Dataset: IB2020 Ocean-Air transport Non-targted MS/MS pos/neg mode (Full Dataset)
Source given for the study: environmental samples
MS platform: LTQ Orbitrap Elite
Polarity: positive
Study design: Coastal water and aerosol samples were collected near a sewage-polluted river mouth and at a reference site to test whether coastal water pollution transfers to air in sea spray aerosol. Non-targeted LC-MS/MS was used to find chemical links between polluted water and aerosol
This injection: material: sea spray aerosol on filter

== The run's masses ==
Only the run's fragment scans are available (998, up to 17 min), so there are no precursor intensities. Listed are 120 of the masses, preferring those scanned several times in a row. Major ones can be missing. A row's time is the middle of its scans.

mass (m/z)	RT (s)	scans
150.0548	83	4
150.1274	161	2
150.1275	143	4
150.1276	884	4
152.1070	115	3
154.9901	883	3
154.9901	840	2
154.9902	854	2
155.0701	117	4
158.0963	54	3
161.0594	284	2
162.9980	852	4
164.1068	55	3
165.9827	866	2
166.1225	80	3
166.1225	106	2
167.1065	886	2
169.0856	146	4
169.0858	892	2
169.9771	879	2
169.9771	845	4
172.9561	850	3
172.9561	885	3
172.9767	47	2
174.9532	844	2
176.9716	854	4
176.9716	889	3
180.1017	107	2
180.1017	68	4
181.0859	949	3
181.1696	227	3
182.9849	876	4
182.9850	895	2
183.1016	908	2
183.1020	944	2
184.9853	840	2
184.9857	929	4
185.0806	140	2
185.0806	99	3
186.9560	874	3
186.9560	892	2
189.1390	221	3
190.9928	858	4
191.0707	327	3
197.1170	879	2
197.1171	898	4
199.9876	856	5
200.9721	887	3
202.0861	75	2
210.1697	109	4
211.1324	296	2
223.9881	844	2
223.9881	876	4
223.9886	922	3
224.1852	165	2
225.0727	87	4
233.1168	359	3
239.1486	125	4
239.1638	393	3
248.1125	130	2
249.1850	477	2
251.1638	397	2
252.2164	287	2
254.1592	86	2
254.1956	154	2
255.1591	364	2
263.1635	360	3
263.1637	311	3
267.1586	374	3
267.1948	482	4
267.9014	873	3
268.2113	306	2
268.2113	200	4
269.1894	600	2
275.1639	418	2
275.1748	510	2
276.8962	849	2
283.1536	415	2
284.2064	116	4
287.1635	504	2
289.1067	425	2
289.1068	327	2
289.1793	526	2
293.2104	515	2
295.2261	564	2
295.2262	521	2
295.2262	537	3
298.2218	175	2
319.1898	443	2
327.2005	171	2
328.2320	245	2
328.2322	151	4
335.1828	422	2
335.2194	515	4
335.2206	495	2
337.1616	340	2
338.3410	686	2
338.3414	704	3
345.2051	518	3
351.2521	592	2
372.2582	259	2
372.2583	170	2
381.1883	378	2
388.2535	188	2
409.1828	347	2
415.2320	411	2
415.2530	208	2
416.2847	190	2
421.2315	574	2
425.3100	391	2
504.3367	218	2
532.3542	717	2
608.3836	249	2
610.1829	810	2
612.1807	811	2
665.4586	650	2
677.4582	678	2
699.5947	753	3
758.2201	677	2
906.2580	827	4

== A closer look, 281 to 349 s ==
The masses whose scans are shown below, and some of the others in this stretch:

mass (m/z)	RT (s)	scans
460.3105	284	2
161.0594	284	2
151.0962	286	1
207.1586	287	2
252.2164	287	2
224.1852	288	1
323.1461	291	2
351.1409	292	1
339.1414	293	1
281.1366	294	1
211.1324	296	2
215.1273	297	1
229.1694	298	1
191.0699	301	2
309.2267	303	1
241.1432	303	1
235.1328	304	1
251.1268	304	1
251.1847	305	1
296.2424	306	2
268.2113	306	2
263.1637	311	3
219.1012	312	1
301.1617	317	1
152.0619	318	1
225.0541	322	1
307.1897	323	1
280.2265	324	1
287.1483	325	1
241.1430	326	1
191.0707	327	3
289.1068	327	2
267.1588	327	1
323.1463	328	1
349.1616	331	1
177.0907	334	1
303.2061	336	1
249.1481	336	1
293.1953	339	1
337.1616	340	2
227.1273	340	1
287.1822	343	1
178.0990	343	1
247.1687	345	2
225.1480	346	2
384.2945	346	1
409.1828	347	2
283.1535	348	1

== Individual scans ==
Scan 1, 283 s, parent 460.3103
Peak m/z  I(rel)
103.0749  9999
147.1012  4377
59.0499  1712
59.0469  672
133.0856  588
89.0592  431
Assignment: Fragment formulas: 147.1012 C7H15O3+, 103.0749 C5H11O2+, 59.0499 C3H7O+. Likely COCCOCCOCCOCCOCCOCCOCCOCCOCCOC (C20H42O10, [M+NH4]+). Class: Organooxygen compounds.
Possible structures for C20H42O10 [M+NH4]+ (probability):
  0.73 COCCOCCOCCOCCOCCOCCOCCOCCOCCOC
  0.27 other

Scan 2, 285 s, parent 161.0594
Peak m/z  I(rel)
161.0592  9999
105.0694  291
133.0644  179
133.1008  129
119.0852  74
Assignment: Assigned ions: 133.0644 C9H9O+, 105.0694 C8H9+. The ion is C10H9O2+.

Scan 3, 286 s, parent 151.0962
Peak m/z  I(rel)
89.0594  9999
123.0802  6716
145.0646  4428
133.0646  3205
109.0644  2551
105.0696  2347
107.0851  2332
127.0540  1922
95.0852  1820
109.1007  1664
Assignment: The ion is C6H15O4+. Possibly formed in the source.

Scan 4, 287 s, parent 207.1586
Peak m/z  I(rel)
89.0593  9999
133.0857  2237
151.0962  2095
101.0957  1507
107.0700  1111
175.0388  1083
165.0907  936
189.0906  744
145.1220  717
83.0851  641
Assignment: Assigned ions: 151.0962 C6H15O4+, 145.1220 C8H17O2+, 133.0857 C6H13O3+, 107.0700 C4H11O3+, 101.0957 C6H13O+, 89.0593 C4H9O2+. [M+H]+ of C10H22O4; best candidate, uncertain: Triethylene glycol monobutyl ether, CCCCOCCOCCOCCO. Class: Organooxygen compounds.
Possible structures for C10H22O4 [M+H]+ (probability):
  0.64 Triethylene glycol monobutyl ether, CCCCOCCOCCOCCO
  0.36 other

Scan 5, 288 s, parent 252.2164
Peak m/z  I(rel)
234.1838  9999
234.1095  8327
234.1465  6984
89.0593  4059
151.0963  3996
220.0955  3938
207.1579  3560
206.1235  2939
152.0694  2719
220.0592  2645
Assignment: The ion is C12H30NO4+. A better scan would help confirm this.

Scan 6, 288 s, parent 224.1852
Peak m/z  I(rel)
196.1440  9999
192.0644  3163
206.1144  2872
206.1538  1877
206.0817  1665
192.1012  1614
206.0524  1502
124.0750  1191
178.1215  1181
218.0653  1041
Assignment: The ion is C10H26NO4+. Another ion of the same compound would help confirm this.

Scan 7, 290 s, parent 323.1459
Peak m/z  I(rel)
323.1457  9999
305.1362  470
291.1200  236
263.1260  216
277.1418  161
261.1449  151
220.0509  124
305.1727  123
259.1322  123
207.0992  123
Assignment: The ion is C15H24NaO6+. A better scan would help confirm this.

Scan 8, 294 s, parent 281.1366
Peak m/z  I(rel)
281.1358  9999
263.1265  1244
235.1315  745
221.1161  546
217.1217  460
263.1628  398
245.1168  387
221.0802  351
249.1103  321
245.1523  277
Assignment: Assigned ions: 263.1265 C15H19O4+, 235.1315 C14H19O3+, 221.1161 C13H17O3+. Ion C15H21O5+, likely [M+H]+ of C15H20O5; structure open.

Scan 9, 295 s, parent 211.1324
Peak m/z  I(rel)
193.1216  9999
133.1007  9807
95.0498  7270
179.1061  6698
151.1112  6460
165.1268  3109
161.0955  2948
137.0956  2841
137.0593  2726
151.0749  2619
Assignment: Fragments: 193.1216 C12H17O2+, 133.1007 C10H13+. Ion C12H19O3+, likely [M+H]+ of C12H18O3; structure open.

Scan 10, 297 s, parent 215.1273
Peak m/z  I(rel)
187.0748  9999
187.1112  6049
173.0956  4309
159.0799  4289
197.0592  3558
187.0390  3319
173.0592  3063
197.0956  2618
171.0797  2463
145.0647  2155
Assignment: The ion is C11H19O4+. Another ion of the same compound would help confirm this.

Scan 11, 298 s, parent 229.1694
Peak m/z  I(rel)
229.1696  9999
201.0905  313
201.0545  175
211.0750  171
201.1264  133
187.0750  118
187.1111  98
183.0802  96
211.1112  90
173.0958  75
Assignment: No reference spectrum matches. Formula: undetermined.

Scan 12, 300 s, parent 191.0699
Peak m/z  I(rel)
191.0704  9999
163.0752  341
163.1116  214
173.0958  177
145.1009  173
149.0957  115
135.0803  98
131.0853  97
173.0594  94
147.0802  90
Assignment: Assigned product ions: 163.0752 C10H11O2+, 135.0803 C9H11O+. Ion formula probably C11H11O3+.

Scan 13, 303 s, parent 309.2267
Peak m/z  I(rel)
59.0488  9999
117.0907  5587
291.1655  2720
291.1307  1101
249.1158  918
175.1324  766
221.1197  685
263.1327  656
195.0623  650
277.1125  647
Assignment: Likely PPG (5), CC(O)COC(C)COC(C)COC(C)COC(C)CO or a close isomer (C15H32O6, [M+H]+). Class: Organooxygen compounds. A better scan would help confirm this.
Possible structures for C15H32O6 [M+H]+ (probability):
  0.39 PPG (5), CC(O)COC(C)COC(C)COC(C)COC(C)CO
  0.61 other

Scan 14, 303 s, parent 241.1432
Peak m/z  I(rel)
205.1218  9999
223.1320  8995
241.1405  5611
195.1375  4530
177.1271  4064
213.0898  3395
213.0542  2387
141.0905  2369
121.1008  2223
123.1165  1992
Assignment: Peaks explained: 223.1320 C13H19O3+, 205.1218 C13H17O2+, 195.1375 C12H19O2+, 177.1271 C12H17O+. Ion C13H21O4+, likely [M+H]+ of C13H20O4; structure open.

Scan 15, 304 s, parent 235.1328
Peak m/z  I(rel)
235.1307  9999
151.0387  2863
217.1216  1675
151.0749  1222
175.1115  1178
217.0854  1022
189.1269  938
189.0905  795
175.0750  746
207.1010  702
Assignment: Fragment formulas: 217.1216 C14H17O2+, 175.1115 C12H15O+, 151.0749 C9H11O2+, 151.0387 C8H7O3+. The ion is C14H19O3+.

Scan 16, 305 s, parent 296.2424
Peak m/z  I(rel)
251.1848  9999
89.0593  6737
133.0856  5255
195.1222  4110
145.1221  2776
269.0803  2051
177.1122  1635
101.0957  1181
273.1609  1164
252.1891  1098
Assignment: Fragment formulas: 251.1848 C12H27O5+, 89.0593 C4H9O2+. Ion C14H34NO5+, likely [M+NH4]+ of C14H30O5; structure open.
Possible structures for C14H30O5 [M+NH4]+ (probability):
  0.36 1-[2-[2-[2-(2-ethoxyethoxy)ethoxy]ethoxy]ethoxy]butane, CCCCOCCOCCOCCOCCOCC
  0.64 other

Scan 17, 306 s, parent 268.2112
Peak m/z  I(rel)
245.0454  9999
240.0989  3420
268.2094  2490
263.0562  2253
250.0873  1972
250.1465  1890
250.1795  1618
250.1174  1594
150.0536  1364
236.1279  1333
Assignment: Ion formula probably C12H30NO5+. Another ion of the same compound would help confirm this.

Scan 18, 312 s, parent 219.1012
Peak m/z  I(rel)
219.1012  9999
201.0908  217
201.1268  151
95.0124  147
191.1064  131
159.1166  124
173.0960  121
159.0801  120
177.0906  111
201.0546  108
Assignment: Peaks explained: 201.0908 C13H13O2+, 95.0124 C5H3O2+. The ion is C13H15O3+.

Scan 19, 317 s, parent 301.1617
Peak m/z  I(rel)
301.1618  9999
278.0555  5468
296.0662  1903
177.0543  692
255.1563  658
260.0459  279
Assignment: The ion is C13H26NaO6+. Another ion of the same compound would help confirm this.

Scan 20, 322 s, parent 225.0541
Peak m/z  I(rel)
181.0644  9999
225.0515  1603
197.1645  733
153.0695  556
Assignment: Fragment formulas: 181.0644 C13H9O+, 153.0695 C12H9+. [M+H-H2O]+ of C14H10O4; best candidate, uncertain: Diphenic acid, O=C(O)c1ccccc1-c1ccccc1C(=O)O.
Possible structures (probability):
  0.59 Diphenic acid, O=C(O)c1ccccc1-c1ccccc1C(=O)O as [M+H-H2O]+
  0.04 benzo[d][2]benzoxepine-5,7-dione, O=c1oc(=O)c2ccccc2c2ccccc12 as [M+H]+
  0.37 other

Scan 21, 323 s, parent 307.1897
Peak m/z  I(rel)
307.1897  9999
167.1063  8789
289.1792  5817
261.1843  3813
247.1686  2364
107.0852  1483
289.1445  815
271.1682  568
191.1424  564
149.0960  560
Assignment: Fragments: 289.1792 C18H25O3+, 261.1843 C17H25O2+, 247.1686 C16H23O2+, 167.1063 C10H15O2+. The ion is C18H27O4+.

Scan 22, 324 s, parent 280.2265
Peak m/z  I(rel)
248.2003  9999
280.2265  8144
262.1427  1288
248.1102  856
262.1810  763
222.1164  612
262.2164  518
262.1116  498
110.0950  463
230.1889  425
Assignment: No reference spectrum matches. Ranked ion formulas (unconfirmed): C17H30NO2+ 0.83. If right, neutral C17H29NO2, [M+H]+. Under C17H30NO2+: peaks explained: 262.2164 C17H28NO+, 248.2003 C16H26NO+. Precursor loses CH4O to 248.2003.

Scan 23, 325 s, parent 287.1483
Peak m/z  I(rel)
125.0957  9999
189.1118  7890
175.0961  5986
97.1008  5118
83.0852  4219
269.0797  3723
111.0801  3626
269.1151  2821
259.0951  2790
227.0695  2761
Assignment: Assigned ions: 189.1118 C9H17O4+, 175.0961 C8H15O4+, 125.0957 C8H13O+, 111.0801 C7H11O+, 97.1008 C7H13+, 83.0852 C6H11+. Ion formula probably C14H23O6+.

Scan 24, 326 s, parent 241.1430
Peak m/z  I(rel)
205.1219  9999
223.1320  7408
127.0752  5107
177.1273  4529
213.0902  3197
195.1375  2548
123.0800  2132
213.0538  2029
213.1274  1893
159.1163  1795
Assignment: Fragments: 223.1320 C13H19O3+, 205.1219 C13H17O2+, 177.1273 C12H17O+, 127.0752 C7H11O2+. Ion C13H21O4+, likely [M+H]+ of C13H20O4; structure open.

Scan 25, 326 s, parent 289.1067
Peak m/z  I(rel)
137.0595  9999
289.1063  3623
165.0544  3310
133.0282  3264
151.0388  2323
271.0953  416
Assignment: Assigned product ions: 165.0544 C9H9O3+, 151.0388 C8H7O3+, 137.0595 C8H9O2+, 133.0282 C8H5O2+. Ion C16H17O5+, likely [M+H]+ of C16H16O5; structure open. Class: Stilbenes.
Possible structures for C16H16O5 [M+H]+ (probability):
  0.23 1,2-bis(4-hydroxy-3-methoxyphenyl)ethanone, COc1cc(CC(=O)c2ccc(O)c(OC)c2)ccc1O
  0.03 COc1ccc(C(=O)Cc2ccc(O)c(OC)c2)c(O)c1
  0.74 other

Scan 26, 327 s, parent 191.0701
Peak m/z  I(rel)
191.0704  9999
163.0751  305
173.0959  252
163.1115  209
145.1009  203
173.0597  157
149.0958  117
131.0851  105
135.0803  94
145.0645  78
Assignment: Peaks explained: 173.0597 C11H9O2+, 163.0751 C10H11O2+, 145.0645 C10H9O+, 135.0803 C9H11O+. Ion formula probably C11H11O3+.

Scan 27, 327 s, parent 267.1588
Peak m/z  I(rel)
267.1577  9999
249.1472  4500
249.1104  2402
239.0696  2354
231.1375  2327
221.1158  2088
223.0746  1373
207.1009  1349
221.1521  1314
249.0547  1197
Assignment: Fragment formulas: 249.1472 C15H21O3+, 231.1375 C15H19O2+, 221.1158 C13H17O3+, 207.1009 C12H15O3+. The ion is C15H23O4+.

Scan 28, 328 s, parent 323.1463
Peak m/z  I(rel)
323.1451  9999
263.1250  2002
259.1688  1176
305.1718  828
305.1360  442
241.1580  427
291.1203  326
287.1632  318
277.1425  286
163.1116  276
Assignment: Ion formula probably C15H24NaO6+. A better scan would help confirm this.

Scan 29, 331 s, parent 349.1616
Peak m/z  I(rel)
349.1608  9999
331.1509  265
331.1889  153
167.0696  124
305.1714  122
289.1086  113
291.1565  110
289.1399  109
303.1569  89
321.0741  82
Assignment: Peaks explained: 331.1509 C17H24NaO5+, 305.1714 C16H26NaO4+, 291.1565 C15H24NaO4+, 289.1399 C15H22NaO4+, 167.0696 C9H11O3+. Ion formula probably C17H26NaO6+.

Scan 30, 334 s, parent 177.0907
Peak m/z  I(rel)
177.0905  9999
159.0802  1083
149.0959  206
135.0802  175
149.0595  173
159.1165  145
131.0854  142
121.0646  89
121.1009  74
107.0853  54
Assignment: Fragment formulas: 159.0802 C11H11O+, 149.0959 C10H13O+, 149.0595 C9H9O2+, 135.0802 C9H11O+, 131.0854 C10H11+, 121.0646 C8H9O+. The ion is C11H13O2+.

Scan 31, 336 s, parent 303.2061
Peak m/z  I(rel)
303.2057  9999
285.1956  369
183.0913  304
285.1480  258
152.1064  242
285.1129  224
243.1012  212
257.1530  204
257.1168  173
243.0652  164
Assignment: The ion at 152.1064 would be the monomer if this is a proton-bound dimer. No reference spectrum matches. Formula: undetermined. Precursor loses H2O to 285.1956. By mass alone: 152.1064 C9H14NO+.

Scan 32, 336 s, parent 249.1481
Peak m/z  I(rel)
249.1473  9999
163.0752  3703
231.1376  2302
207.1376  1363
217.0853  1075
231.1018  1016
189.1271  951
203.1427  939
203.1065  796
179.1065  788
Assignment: Fragment formulas: 231.1376 C15H19O2+, 207.1376 C13H19O2+, 189.1271 C13H17O+, 163.0752 C10H11O2+. The ion is C15H21O3+.

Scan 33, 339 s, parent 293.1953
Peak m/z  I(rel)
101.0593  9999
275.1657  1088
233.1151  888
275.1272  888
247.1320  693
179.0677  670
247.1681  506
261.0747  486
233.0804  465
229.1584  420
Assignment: Ion formula probably C14H29O6+. A better scan would help confirm this.

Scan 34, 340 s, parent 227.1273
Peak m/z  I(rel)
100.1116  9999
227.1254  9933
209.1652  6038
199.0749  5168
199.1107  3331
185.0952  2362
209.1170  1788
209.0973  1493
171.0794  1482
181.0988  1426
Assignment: The ion is C12H19O4+. A better scan would help confirm this.

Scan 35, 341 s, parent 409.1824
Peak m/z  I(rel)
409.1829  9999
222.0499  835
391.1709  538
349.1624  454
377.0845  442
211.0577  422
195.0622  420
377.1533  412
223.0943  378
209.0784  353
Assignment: Peaks explained: 391.1709 C19H28NaO7+, 349.1624 C19H25O6+, 211.0577 C8H12NaO5+, 195.0622 C8H12NaO4+. Ion C19H30NaO8+, likely [M+Na]+ of C19H30O8; structure open.

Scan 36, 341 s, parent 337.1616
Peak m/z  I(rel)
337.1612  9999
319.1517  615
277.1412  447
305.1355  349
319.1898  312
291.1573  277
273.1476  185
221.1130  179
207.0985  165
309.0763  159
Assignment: Ion formula probably C16H26NaO6+. A better scan would help confirm this.

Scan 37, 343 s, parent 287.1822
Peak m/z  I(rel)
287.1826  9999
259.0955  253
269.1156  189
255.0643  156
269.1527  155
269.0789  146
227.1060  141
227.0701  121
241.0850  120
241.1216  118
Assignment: Ion formula probably C13H28NaO5+. Another ion of the same compound would help confirm this.

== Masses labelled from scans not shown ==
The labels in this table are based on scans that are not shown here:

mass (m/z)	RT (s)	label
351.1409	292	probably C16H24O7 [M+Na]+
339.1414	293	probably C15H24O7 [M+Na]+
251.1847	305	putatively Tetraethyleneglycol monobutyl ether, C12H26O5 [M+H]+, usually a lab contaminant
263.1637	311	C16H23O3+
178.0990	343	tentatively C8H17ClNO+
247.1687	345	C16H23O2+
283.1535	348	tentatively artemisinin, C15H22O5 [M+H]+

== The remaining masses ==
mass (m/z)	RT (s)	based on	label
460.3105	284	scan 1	likely COCCOCCOCCOCCOCCOCCOCCOCCOCCOC, C20H42O10 [M+NH4]+, usually a lab contaminant
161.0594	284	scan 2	C10H9O2+
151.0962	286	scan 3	probably C6H15O4+
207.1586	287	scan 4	tentatively Triethylene glycol monobutyl ether, C10H22O4 [M+H]+, usually a lab contaminant
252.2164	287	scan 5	probably C12H30NO4+
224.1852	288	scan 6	probably C10H26NO4+
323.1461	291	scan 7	probably C15H24NaO6+
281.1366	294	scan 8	probably C15H20O5 [M+H]+
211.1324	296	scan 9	probably C12H18O3 [M+H]+
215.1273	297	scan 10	probably C11H19O4+
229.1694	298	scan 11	not assigned
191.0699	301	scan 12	tentatively C11H11O3+
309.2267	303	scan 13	likely PPG (5) or an isomer, C15H32O6 [M+H]+, usually a lab contaminant
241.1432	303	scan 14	probably C13H20O4 [M+H]+
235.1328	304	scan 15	C14H19O3+
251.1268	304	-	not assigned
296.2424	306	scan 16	probably C14H30O5 [M+NH4]+
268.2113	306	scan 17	tentatively C12H30NO5+
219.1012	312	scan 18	C13H15O3+
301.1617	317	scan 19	probably C13H26NaO6+
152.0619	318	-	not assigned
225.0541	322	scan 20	tentatively Diphenic acid, C14H10O4 [M+H-H2O]+
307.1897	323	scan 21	C18H27O4+
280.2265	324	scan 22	not assigned
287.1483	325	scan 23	tentatively C14H23O6+
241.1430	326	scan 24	probably C13H20O4 [M+H]+
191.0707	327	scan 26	tentatively C11H11O3+
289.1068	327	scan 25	probably C16H16O5 [M+H]+
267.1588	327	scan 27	C15H23O4+
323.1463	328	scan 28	tentatively C15H24NaO6+
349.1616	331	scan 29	tentatively C17H26NaO6+
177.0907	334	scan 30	C11H13O2+
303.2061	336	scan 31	not assigned
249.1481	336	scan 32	C15H21O3+
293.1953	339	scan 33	tentatively C14H29O6+
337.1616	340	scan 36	tentatively C16H26NaO6+
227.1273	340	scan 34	probably C12H19O4+
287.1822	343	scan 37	tentatively C13H28NaO5+
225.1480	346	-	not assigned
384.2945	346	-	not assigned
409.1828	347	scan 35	probably C19H30O8 [M+Na]+